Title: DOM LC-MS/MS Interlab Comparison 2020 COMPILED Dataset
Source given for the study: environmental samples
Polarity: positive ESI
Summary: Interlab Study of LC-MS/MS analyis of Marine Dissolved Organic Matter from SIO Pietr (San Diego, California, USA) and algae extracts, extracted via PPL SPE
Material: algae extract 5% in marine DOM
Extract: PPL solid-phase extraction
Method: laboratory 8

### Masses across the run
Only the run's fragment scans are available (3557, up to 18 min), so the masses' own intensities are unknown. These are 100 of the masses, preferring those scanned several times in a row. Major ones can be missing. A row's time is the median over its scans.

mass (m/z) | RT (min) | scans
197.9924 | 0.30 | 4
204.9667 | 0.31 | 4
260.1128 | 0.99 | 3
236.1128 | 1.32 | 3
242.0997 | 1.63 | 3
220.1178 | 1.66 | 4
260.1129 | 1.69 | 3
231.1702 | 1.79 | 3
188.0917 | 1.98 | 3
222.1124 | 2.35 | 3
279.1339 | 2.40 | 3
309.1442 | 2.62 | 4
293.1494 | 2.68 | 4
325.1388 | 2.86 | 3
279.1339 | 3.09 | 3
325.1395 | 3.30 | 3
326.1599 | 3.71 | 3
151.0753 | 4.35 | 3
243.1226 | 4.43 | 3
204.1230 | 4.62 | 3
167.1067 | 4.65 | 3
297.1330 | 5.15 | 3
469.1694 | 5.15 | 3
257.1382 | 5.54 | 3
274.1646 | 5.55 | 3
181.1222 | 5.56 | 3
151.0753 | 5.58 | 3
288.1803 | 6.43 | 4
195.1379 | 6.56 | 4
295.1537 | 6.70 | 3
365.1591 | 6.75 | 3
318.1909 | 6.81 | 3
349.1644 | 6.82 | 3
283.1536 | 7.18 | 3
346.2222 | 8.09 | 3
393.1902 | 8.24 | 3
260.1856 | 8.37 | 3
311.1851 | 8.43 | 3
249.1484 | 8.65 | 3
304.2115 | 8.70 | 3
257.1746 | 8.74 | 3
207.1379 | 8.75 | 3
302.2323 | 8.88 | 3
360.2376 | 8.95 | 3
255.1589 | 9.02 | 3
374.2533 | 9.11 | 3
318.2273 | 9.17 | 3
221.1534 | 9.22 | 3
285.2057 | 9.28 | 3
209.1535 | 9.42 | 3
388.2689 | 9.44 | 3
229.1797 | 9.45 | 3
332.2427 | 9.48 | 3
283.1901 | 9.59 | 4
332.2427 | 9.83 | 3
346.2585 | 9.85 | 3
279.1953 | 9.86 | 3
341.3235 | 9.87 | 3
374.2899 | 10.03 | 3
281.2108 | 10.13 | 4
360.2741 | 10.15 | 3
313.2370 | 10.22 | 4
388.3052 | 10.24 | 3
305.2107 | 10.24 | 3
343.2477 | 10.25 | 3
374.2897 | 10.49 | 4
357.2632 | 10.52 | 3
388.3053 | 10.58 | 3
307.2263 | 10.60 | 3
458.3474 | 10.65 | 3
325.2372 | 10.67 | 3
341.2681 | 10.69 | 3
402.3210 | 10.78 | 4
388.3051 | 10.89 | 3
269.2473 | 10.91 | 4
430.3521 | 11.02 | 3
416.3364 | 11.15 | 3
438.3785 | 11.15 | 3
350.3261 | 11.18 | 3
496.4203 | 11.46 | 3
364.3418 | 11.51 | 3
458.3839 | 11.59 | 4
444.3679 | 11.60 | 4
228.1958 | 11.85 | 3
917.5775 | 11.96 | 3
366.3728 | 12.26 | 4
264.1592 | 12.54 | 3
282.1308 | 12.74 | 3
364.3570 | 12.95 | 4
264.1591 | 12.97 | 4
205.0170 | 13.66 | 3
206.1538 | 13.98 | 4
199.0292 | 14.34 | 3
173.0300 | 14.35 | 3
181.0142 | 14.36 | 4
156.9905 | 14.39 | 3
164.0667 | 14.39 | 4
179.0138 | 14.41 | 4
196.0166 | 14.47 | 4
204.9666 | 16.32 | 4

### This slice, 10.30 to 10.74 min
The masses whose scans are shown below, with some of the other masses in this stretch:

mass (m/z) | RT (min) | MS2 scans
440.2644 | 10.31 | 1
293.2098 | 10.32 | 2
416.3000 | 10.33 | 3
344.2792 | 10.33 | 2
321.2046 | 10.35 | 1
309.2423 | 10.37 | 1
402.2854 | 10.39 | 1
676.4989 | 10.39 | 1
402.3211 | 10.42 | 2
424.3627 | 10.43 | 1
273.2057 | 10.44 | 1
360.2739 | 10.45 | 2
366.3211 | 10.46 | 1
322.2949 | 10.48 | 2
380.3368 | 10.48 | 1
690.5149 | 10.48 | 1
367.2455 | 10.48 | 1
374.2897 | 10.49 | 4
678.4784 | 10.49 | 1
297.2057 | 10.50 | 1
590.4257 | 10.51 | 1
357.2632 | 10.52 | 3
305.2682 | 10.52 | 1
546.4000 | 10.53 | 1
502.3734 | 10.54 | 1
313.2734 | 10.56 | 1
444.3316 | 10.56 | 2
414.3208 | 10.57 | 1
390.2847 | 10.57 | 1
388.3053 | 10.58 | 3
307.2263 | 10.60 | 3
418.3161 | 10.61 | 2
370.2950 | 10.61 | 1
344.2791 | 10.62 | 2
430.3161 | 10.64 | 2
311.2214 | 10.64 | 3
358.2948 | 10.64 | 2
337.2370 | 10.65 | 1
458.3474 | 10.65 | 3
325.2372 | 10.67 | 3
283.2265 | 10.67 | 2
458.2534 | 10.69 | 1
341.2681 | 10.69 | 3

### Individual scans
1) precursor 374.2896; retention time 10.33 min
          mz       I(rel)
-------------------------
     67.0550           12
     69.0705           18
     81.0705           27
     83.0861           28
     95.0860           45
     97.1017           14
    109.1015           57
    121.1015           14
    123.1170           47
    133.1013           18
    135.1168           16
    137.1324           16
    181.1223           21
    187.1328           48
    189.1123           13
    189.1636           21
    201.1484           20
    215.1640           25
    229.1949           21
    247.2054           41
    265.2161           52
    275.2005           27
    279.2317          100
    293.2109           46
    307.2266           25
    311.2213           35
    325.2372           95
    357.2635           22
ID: Composition C20H40NO5+; not identified further. (p = 1.00).
Annotated peaks:
67.0550 = C5H7+
69.0705 = C5H9+
81.0705 = C6H9+
83.0861 = C6H11+
95.0860 = C7H11+
97.1017 = C7H13+
109.1015 = C8H13+
121.1015 = C9H13+
123.1170 = C9H15+
133.1013 = C10H13+
135.1168 = C10H15+
137.1324 = C10H17+
181.1223 = C11H17O2+
187.1328 = C10H19O3+
189.1123 = C9H17O4+
189.1636 = C14H21+
201.1484 = C11H21O3+
215.1640 = C12H23O3+
229.1949 = C17H25+
247.2054 = C17H27O+
265.2161 = C17H29O2+
275.2005 = C18H27O2+
279.2317 = C18H31O2+
293.2109 = C18H29O3+
307.2266 = C19H31O3+
311.2213 = C18H31O4+
325.2372 = C19H33O4+
357.2635 = C20H37O5+ (loss of NH3)

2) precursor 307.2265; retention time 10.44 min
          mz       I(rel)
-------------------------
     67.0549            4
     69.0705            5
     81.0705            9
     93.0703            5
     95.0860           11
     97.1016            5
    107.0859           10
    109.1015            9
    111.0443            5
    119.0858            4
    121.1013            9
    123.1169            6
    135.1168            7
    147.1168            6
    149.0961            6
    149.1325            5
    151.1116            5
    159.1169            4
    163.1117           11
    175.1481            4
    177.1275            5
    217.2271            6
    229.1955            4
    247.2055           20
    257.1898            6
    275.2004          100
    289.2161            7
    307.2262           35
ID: Composition C19H31O3+; not identified further. (p = 1.00).
Annotated peaks:
67.0549 = C5H7+
69.0705 = C5H9+
81.0705 = C6H9+
93.0703 = C7H9+
95.0860 = C7H11+
97.1016 = C7H13+
107.0859 = C8H11+
109.1015 = C8H13+
111.0443 = C6H7O2+
119.0858 = C9H11+
121.1013 = C9H13+
123.1169 = C9H15+
135.1168 = C10H15+
147.1168 = C11H15+
149.0961 = C10H13O+
149.1325 = C11H17+
151.1116 = C10H15O+
163.1117 = C11H15O+
175.1481 = C13H19+
177.1275 = C12H17O+
229.1955 = C17H25+ (loss of C2H6O3)
247.2055 = C17H27O+ (loss of C2H4O2)
257.1898 = C18H25O+
275.2004 = C18H27O2+ (loss of CH4O)
289.2161 = C19H29O2+ (loss of H2O)
307.2262 = precursor

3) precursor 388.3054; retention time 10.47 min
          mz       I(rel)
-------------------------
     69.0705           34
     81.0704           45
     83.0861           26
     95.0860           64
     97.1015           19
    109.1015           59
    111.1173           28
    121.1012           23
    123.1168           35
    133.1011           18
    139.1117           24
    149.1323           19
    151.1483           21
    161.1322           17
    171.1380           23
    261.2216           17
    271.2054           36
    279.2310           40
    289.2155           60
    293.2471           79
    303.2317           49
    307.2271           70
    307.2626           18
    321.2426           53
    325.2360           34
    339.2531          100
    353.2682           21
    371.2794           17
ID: C21H42NO5+; most likely C21H38O5 as [M+NH4]+. No structure assigned. (p = 0.95).
Annotated peaks:
69.0705 = C5H9+
81.0704 = C6H9+
83.0861 = C6H11+
95.0860 = C7H11+
97.1015 = C7H13+
109.1015 = C8H13+
111.1173 = C8H15+
121.1012 = C9H13+
123.1168 = C9H15+
133.1011 = C10H13+
139.1117 = C9H15O+
149.1323 = C11H17+
151.1483 = C11H19+
161.1322 = C12H17+
171.1380 = C10H19O2+
261.2216 = C18H29O+
271.2054 = C19H27O+
293.2471 = C19H33O2+
303.2317 = C20H31O2+
307.2271 = C19H31O3+
321.2426 = C20H33O3+
339.2531 = C20H35O4+
353.2682 = C21H37O4+ (loss of H2O + NH3)
371.2794 = C21H39O5+ (loss of NH3)

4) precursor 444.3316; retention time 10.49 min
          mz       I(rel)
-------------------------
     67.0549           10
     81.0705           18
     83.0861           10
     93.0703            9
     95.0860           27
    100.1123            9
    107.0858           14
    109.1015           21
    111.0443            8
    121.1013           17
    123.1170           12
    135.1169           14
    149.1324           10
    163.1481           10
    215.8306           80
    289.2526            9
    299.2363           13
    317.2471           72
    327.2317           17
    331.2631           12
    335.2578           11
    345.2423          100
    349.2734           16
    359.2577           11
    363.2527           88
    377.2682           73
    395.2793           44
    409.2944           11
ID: C24H46NO6+; most likely C24H42O6 as [M+NH4]+. No structure assigned. (p = 0.97).
Annotated peaks:
67.0549 = C5H7+
81.0705 = C6H9+
83.0861 = C6H11+
93.0703 = C7H9+
95.0860 = C7H11+
107.0858 = C8H11+
109.1015 = C8H13+
111.0443 = C6H7O2+
121.1013 = C9H13+
123.1170 = C9H15+
135.1169 = C10H15+
149.1324 = C11H17+
163.1481 = C12H19+
317.2471 = C21H33O2+
327.2317 = C22H31O2+
331.2631 = C22H35O2+
335.2578 = C21H35O3+
345.2423 = C22H33O3+
349.2734 = C22H37O3+
359.2577 = C23H35O3+
363.2527 = C22H35O4+
377.2682 = C23H37O4+
395.2793 = C23H39O5+
409.2944 = C24H41O5+ (loss of H2O + NH3)

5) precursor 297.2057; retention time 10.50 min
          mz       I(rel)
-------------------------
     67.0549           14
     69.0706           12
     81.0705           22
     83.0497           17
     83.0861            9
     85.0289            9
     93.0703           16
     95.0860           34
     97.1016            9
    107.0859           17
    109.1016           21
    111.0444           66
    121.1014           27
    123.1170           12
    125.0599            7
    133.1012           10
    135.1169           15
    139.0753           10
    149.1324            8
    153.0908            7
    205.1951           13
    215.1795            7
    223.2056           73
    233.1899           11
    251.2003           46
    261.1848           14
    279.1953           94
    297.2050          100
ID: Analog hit: 2-(6-hydroxy-6-methyloctyl)-2H-furan-5-one | CCC(C)(O)CCCCCC1C=CC(=O)O1 | [M+H-H2O]+ | delta +88.0524 | +C4H8O2. Ion formula C17H29O4+. The link is tentative.
Annotated peaks:
67.0549 = C5H7+
69.0706 = C5H9+
81.0705 = C6H9+
83.0497 = C5H7O+
83.0861 = C6H11+
93.0703 = C7H9+
95.0860 = C7H11+
97.1016 = C7H13+
107.0859 = C8H11+
109.1016 = C8H13+
121.1014 = C9H13+
123.1170 = C9H15+
125.0599 = C7H9O2+
133.1012 = C10H13+
135.1169 = C10H15+
139.0753 = C8H11O2+
149.1324 = C11H17+
153.0908 = C9H13O2+
251.2003 = C16H27O2+ (loss of CH2O2)
261.1848 = C17H25O2+ (loss of 2 H2O)
279.1953 = C17H27O3+ (loss of H2O)
297.2050 = precursor

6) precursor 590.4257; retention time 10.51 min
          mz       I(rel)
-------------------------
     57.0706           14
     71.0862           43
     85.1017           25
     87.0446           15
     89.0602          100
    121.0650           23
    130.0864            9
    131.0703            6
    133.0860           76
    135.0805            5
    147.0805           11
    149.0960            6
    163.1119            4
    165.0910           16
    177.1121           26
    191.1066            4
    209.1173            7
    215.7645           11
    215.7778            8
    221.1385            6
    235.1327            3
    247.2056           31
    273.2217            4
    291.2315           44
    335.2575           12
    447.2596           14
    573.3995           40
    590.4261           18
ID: Composition C31H60NO9+; not identified further. (p = 1.00). Likely class: Phenol ethers.
Annotated peaks:
57.0706 = C4H9+
71.0862 = C5H11+
85.1017 = C6H13+
87.0446 = C4H7O2+
121.0650 = C8H9O+
131.0703 = C6H11O3+
135.0805 = C9H11O+
147.0805 = C10H11O+
149.0960 = C10H13O+
165.0910 = C10H13O2+
191.1066 = C12H15O2+
209.1173 = C12H17O3+
247.2056 = C17H27O+
273.2217 = C19H29O+
291.2315 = C19H31O2+
447.2596 = C22H39O9+
573.3995 = C31H57O9+ (loss of NH3)
590.4261 = precursor

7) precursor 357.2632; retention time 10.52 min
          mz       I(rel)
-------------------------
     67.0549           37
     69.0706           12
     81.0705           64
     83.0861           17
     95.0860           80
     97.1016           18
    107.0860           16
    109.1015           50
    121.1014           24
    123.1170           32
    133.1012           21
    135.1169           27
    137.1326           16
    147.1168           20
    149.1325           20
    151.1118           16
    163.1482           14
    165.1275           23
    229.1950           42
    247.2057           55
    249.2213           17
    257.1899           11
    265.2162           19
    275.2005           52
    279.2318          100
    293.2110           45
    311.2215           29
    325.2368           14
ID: Composition C20H37O5+; not identified further. (p = 1.00).
Annotated peaks:
67.0549 = C5H7+
69.0706 = C5H9+
81.0705 = C6H9+
83.0861 = C6H11+
95.0860 = C7H11+
97.1016 = C7H13+
107.0860 = C8H11+
109.1015 = C8H13+
121.1014 = C9H13+
123.1170 = C9H15+
133.1012 = C10H13+
135.1169 = C10H15+
137.1326 = C10H17+
147.1168 = C11H15+
149.1325 = C11H17+
151.1118 = C10H15O+
163.1482 = C12H19+
165.1275 = C11H17O+
229.1950 = C17H25+
247.2057 = C17H27O+
249.2213 = C17H29O+
257.1899 = C18H25O+
265.2162 = C17H29O2+ (loss of C3H8O3)
275.2005 = C18H27O2+
279.2318 = C18H31O2+ (loss of C2H6O3)
293.2110 = C18H29O3+
311.2215 = C18H31O4+ (loss of C2H6O)

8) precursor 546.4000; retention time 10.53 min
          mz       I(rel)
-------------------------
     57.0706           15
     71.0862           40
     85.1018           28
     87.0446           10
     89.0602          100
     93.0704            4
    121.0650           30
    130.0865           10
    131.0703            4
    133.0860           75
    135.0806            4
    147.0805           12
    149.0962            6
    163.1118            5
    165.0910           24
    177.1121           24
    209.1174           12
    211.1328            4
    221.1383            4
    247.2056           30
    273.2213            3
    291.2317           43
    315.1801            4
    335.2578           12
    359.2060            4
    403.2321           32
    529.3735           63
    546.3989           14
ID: Composition C29H56NO8+; not identified further. (p = 1.00). Likely class: Benzene and substituted derivatives.
Annotated peaks:
57.0706 = C4H9+
71.0862 = C5H11+
85.1018 = C6H13+
87.0446 = C4H7O2+
121.0650 = C8H9O+
147.0805 = C10H11O+
149.0962 = C10H13O+
163.1118 = C11H15O+
165.0910 = C10H13O2+
209.1174 = C12H17O3+
247.2056 = C17H27O+
291.2317 = C19H31O2+
315.1801 = C16H27O6+
403.2321 = C20H35O8+
529.3735 = C29H53O8+ (loss of NH3)
546.3989 = precursor

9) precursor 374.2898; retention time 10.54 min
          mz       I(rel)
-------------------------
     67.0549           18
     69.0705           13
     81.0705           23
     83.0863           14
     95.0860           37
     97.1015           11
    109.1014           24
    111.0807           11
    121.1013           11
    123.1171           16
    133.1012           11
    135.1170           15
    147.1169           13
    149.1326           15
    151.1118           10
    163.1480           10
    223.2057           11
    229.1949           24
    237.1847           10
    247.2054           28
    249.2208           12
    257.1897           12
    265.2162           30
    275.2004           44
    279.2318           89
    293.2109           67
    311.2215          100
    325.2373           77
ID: Composition C20H40NO5+; not identified further. (p = 1.00).
Annotated peaks:
67.0549 = C5H7+
69.0705 = C5H9+
81.0705 = C6H9+
83.0863 = C6H11+
95.0860 = C7H11+
97.1015 = C7H13+
109.1014 = C8H13+
111.0807 = C7H11O+
121.1013 = C9H13+
123.1171 = C9H15+
133.1012 = C10H13+
135.1170 = C10H15+
147.1169 = C11H15+
149.1326 = C11H17+
151.1118 = C10H15O+
163.1480 = C12H19+
223.2057 = C15H27O+
229.1949 = C17H25+
247.2054 = C17H27O+
257.1897 = C18H25O+
265.2162 = C17H29O2+
275.2004 = C18H27O2+
279.2318 = C18H31O2+
293.2109 = C18H29O3+
311.2215 = C18H31O4+
325.2373 = C19H33O4+

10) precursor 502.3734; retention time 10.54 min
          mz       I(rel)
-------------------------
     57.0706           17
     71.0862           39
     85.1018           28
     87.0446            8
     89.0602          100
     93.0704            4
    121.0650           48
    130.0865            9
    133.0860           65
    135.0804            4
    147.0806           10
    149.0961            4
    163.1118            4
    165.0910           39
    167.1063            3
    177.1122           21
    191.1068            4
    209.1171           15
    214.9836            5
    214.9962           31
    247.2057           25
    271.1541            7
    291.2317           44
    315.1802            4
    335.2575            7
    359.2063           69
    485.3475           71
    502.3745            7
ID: Composition C27H52NO7+; not identified further. (p = 1.00). Likely class: Benzene and substituted derivatives.
Annotated peaks:
57.0706 = C4H9+
71.0862 = C5H11+
85.1018 = C6H13+
87.0446 = C4H7O2+
93.0704 = C7H9+
121.0650 = C8H9O+
147.0806 = C10H11O+
149.0961 = C10H13O+
165.0910 = C10H13O2+
209.1171 = C12H17O3+
247.2057 = C17H27O+
271.1541 = C14H23O5+
359.2063 = C18H31O7+
485.3475 = C27H49O7+ (loss of NH3)
502.3745 = precursor

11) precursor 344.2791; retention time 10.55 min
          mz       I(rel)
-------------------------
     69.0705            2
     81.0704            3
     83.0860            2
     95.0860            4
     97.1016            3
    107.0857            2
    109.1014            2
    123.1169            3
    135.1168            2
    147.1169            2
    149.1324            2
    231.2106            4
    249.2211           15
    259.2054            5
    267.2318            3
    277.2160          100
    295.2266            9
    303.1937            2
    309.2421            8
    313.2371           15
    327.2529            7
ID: Composition C19H38NO4+; not identified further. (p = 1.00).
Annotated peaks:
231.2106 = C17H27+
249.2211 = C17H29O+
259.2054 = C18H27O+
277.2160 = C18H29O2+
295.2266 = C18H31O3+
309.2421 = C19H33O3+ (loss of H2O + NH3)
313.2371 = C18H33O4+ (loss of CH5N)
327.2529 = C19H35O4+ (loss of NH3)

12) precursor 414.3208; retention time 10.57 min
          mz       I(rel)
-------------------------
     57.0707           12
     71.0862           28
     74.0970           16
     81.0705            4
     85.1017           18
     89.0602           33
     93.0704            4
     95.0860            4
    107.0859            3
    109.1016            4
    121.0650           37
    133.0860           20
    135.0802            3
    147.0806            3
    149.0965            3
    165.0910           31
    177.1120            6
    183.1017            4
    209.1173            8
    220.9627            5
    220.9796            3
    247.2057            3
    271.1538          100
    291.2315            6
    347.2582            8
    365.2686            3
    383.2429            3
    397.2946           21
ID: Composition C23H44NO5+; not identified further. (p = 1.00).
Annotated peaks:
57.0707 = C4H9+
71.0862 = C5H11+
85.1017 = C6H13+
93.0704 = C7H9+
95.0860 = C7H11+
121.0650 = C8H9O+
165.0910 = C10H13O2+
183.1017 = C10H15O3+
209.1173 = C12H17O3+
271.1538 = C14H23O5+
347.2582 = C22H35O3+
397.2946 = C23H41O5+ (loss of NH3)

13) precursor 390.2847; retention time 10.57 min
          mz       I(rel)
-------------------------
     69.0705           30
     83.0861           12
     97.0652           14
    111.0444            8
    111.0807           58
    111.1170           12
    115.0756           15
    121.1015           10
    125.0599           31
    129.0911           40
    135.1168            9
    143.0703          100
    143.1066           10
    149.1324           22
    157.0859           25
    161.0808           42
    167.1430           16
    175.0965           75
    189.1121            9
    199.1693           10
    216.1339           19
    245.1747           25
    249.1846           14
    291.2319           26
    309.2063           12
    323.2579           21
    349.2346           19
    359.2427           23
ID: C20H40NO6+; most likely C20H36O6 as [M+NH4]+. No structure assigned. (p = 0.88).
Annotated peaks:
69.0705 = C5H9+
83.0861 = C6H11+
97.0652 = C6H9O+
111.0444 = C6H7O2+
111.0807 = C7H11O+
111.1170 = C8H15+
115.0756 = C6H11O2+
121.1015 = C9H13+
125.0599 = C7H9O2+
129.0911 = C7H13O2+
135.1168 = C10H15+
143.0703 = C7H11O3+
143.1066 = C8H15O2+
149.1324 = C11H17+
157.0859 = C8H13O3+
161.0808 = C7H13O4+
167.1430 = C11H19O+
175.0965 = C8H15O4+
189.1121 = C9H17O4+
199.1693 = C12H23O2+
245.1747 = C13H25O4+
291.2319 = C19H31O2+
309.2063 = C18H29O4+
359.2427 = C19H35O6+ (loss of CH5N)

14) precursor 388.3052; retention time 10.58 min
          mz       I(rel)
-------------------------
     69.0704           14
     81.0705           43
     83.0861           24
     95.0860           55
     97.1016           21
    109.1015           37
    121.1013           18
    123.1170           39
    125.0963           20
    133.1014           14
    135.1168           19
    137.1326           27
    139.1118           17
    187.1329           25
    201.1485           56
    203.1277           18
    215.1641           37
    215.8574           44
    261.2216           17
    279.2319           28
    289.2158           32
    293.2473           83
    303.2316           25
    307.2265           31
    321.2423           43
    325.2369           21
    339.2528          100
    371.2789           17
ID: Composition C21H42NO5+; not identified further. (p = 1.00). Likely class: Fatty Acyls.
Annotated peaks:
69.0704 = C5H9+
81.0705 = C6H9+
83.0861 = C6H11+
95.0860 = C7H11+
97.1016 = C7H13+
109.1015 = C8H13+
121.1013 = C9H13+
123.1170 = C9H15+
125.0963 = C8H13O+
133.1014 = C10H13+
135.1168 = C10H15+
137.1326 = C10H17+
139.1118 = C9H15O+
187.1329 = C10H19O3+
201.1485 = C11H21O3+
203.1277 = C10H19O4+
215.1641 = C12H23O3+
261.2216 = C18H29O+
279.2319 = C18H31O2+
289.2158 = C19H29O2+
293.2473 = C19H33O2+
303.2316 = C20H31O2+
307.2265 = C19H31O3+
321.2423 = C20H33O3+
325.2369 = C19H33O4+
339.2528 = C20H35O4+
371.2789 = C21H39O5+ (loss of NH3)

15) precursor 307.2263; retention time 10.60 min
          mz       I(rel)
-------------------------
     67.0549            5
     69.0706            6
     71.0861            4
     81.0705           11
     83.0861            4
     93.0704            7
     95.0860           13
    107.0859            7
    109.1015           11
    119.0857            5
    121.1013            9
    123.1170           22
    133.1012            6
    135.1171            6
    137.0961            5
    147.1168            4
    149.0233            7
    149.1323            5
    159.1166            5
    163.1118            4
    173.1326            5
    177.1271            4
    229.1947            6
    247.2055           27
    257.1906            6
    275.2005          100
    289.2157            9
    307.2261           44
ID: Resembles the [M+H-2H2O]+ spectrum of FA 18:2;O3 (m/z 293.2111); the precursor differs by +CH2. That gives C19H31O3+. Suggests one more CH2 (methylated form or homolog). The link is tentative.
Annotated peaks:
67.0549 = C5H7+
69.0706 = C5H9+
81.0705 = C6H9+
83.0861 = C6H11+
93.0704 = C7H9+
95.0860 = C7H11+
107.0859 = C8H11+
109.1015 = C8H13+
119.0857 = C9H11+
121.1013 = C9H13+
123.1170 = C9H15+
133.1012 = C10H13+
135.1171 = C10H15+
137.0961 = C9H13O+
147.1168 = C11H15+
149.1323 = C11H17+
159.1166 = C12H15+
163.1118 = C11H15O+
173.1326 = C13H17+
177.1271 = C12H17O+
229.1947 = C17H25+ (loss of C2H6O3)
247.2055 = C17H27O+ (loss of C2H4O2)
257.1906 = C18H25O+
275.2005 = C18H27O2+ (loss of CH4O)
307.2261 = precursor

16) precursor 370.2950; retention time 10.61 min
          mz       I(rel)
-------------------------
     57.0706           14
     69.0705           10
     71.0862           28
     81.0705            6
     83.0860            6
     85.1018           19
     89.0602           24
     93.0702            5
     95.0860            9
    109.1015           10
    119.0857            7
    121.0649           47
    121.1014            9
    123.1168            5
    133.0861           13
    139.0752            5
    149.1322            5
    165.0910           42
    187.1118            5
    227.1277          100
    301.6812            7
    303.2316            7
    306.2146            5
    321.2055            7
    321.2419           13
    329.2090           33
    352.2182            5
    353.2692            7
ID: C21H40NO4+; most likely C21H36O4 as [M+NH4]+. No structure assigned. (p = 0.94).
Annotated peaks:
57.0706 = C4H9+
69.0705 = C5H9+
71.0862 = C5H11+
81.0705 = C6H9+
83.0860 = C6H11+
85.1018 = C6H13+
93.0702 = C7H9+
95.0860 = C7H11+
109.1015 = C8H13+
119.0857 = C9H11+
121.0649 = C8H9O+
121.1014 = C9H13+
123.1168 = C9H15+
139.0752 = C8H11O2+
149.1322 = C11H17+
165.0910 = C10H13O2+
187.1118 = C13H15O+
227.1277 = C12H19O4+
303.2316 = C20H31O2+
353.2692 = C21H37O4+ (loss of NH3)

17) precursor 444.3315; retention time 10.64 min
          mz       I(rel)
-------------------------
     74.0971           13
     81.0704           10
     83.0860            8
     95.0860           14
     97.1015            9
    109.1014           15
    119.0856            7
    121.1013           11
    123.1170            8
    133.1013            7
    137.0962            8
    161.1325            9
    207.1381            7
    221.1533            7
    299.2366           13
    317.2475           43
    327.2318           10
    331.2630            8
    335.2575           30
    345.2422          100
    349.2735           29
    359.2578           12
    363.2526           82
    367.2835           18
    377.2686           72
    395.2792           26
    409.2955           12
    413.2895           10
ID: C24H46NO6+; most likely C24H42O6 as [M+NH4]+. No structure assigned. (p = 0.97).
Annotated peaks:
81.0704 = C6H9+
83.0860 = C6H11+
95.0860 = C7H11+
97.1015 = C7H13+
109.1014 = C8H13+
119.0856 = C9H11+
121.1013 = C9H13+
123.1170 = C9H15+
133.1013 = C10H13+
137.0962 = C9H13O+
161.1325 = C12H17+
207.1381 = C13H19O2+
221.1533 = C14H21O2+
299.2366 = C21H31O+
317.2475 = C21H33O2+
327.2318 = C22H31O2+
331.2630 = C22H35O2+
345.2422 = C22H33O3+
349.2735 = C22H37O3+
359.2578 = C23H35O3+
363.2526 = C22H35O4+
377.2686 = C23H37O4+
395.2792 = C23H39O5+
409.2955 = C24H41O5+ (loss of H2O + NH3)
413.2895 = C23H41O6+ (loss of CH5N)

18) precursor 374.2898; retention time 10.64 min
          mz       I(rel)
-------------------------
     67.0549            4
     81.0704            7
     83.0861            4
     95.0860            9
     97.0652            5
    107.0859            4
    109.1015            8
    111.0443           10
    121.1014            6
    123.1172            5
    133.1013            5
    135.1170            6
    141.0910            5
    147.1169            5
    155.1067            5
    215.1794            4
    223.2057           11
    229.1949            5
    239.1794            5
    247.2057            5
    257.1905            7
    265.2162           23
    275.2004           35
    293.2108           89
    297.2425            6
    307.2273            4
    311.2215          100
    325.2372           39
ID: Composition C20H40NO5+; not identified further. (p = 1.00).
Annotated peaks:
81.0704 = C6H9+
95.0860 = C7H11+
97.0652 = C6H9O+
109.1015 = C8H13+
111.0443 = C6H7O2+
121.1014 = C9H13+
123.1172 = C9H15+
133.1013 = C10H13+
135.1170 = C10H15+
141.0910 = C8H13O2+
147.1169 = C11H15+
155.1067 = C9H15O2+
223.2057 = C15H27O+
229.1949 = C17H25+
247.2057 = C17H27O+
257.1905 = C18H25O+
265.2162 = C17H29O2+
275.2004 = C18H27O2+
293.2108 = C18H29O3+
297.2425 = C18H33O3+ (loss of C2H7NO2)
307.2273 = C19H31O3+
311.2215 = C18H31O4+
325.2372 = C19H33O4+

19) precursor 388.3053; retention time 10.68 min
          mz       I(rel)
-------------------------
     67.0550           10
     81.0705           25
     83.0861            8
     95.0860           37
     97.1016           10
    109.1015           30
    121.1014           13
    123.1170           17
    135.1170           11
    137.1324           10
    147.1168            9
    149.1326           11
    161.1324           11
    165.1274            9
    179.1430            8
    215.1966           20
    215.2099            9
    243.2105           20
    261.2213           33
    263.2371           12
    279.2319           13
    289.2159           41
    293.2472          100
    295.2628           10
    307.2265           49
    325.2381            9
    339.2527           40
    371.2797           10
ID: Composition C21H42NO5+; not identified further. (p = 1.00).
Annotated peaks:
67.0550 = C5H7+
81.0705 = C6H9+
83.0861 = C6H11+
95.0860 = C7H11+
97.1016 = C7H13+
109.1015 = C8H13+
121.1014 = C9H13+
123.1170 = C9H15+
135.1170 = C10H15+
137.1324 = C10H17+
147.1168 = C11H15+
149.1326 = C11H17+
161.1324 = C12H17+
165.1274 = C11H17O+
179.1430 = C12H19O+
243.2105 = C18H27+
261.2213 = C18H29O+
263.2371 = C18H31O+
279.2319 = C18H31O2+
289.2159 = C19H29O2+
293.2472 = C19H33O2+
295.2628 = C19H35O2+ (loss of C2H7NO3)
307.2265 = C19H31O3+
325.2381 = C19H33O4+
339.2527 = C20H35O4+
371.2797 = C21H39O5+ (loss of NH3)

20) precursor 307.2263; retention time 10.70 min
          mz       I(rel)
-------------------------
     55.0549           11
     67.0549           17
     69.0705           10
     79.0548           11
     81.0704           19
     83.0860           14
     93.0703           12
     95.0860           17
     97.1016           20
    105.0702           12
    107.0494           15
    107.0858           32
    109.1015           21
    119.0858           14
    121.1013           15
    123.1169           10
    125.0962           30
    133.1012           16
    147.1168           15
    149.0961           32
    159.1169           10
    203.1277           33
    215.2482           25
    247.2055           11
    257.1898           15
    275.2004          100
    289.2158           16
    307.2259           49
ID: Composition C19H31O3+; not identified further. (p = 1.00).
Annotated peaks:
55.0549 = C4H7+
67.0549 = C5H7+
69.0705 = C5H9+
79.0548 = C6H7+
81.0704 = C6H9+
83.0860 = C6H11+
93.0703 = C7H9+
95.0860 = C7H11+
97.1016 = C7H13+
105.0702 = C8H9+
107.0494 = C7H7O+
107.0858 = C8H11+
109.1015 = C8H13+
119.0858 = C9H11+
121.1013 = C9H13+
123.1169 = C9H15+
125.0962 = C8H13O+
133.1012 = C10H13+
147.1168 = C11H15+
149.0961 = C10H13O+
159.1169 = C12H15+
247.2055 = C17H27O+ (loss of C2H4O2)
257.1898 = C18H25O+
275.2004 = C18H27O2+ (loss of CH4O)
307.2259 = precursor

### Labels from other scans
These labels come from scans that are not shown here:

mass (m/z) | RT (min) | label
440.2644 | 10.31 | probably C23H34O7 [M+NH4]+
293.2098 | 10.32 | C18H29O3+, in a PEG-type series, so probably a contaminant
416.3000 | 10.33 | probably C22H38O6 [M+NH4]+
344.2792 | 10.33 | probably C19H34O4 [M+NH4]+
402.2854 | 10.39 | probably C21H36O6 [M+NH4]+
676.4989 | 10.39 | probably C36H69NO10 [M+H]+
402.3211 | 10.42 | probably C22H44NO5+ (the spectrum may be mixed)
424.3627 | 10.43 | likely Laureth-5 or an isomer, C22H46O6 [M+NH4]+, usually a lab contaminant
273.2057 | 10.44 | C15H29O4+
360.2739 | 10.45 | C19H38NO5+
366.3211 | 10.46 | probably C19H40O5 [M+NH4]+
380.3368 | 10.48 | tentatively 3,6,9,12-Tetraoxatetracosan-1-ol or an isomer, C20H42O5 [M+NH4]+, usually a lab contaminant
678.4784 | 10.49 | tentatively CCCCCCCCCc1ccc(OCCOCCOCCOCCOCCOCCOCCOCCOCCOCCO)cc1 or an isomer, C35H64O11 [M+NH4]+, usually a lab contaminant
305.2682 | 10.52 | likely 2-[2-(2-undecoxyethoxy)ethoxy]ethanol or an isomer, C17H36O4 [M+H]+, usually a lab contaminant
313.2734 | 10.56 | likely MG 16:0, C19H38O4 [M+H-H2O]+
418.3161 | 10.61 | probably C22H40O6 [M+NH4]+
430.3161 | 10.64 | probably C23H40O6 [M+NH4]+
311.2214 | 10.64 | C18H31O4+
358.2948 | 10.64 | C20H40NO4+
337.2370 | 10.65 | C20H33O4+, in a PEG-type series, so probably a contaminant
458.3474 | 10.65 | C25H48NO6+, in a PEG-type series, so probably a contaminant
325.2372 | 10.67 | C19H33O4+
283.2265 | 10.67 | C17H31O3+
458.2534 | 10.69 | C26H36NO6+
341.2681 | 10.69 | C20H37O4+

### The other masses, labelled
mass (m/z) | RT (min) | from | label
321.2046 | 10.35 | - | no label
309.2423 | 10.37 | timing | probably [M+H-H2O]+ of the molecule that gives 344.2792 (C19H34O4)
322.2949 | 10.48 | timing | probably [M+NH4]+ of the molecule that gives 305.2682 (likely 2-[2-(2-undecoxyethoxy)ethoxy]ethanol or an isomer), usually a lab contaminant
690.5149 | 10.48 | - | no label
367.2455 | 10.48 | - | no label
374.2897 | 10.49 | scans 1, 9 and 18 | C20H40NO5+
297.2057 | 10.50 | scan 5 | C17H29O4+
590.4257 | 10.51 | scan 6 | C31H60NO9+, in a PEG-type series, so probably a contaminant
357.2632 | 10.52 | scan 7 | C20H37O5+
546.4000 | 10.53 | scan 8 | C29H56NO8+, in a PEG-type series, so probably a contaminant
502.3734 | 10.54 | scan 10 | C27H52NO7+, in a PEG-type series, so probably a contaminant
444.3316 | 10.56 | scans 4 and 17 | probably C24H42O6 [M+NH4]+
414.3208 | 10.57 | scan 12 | C23H44NO5+, in a PEG-type series, so probably a contaminant
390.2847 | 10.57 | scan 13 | probably C20H36O6 [M+NH4]+
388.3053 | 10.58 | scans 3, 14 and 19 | probably C21H38O5 [M+NH4]+
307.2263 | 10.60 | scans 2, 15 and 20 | C19H31O3+
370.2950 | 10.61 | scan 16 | probably C21H36O4 [M+NH4]+, in a PEG-type series, so probably a contaminant
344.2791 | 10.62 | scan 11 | C19H38NO4+

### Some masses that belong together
- At 10.33 min, 2 masses probably come from one molecule, C19H34O4: 344.2792 [M+NH4]+ and 309.2423 [M+H-H2O]+.
- At 10.52 min, 2 masses probably come from one molecule, likely 2-[2-(2-undecoxyethoxy)ethoxy]ethanol or an isomer (C17H36O4), usually a lab contaminant: 305.2682 [M+H]+ and 322.2949 [M+NH4]+.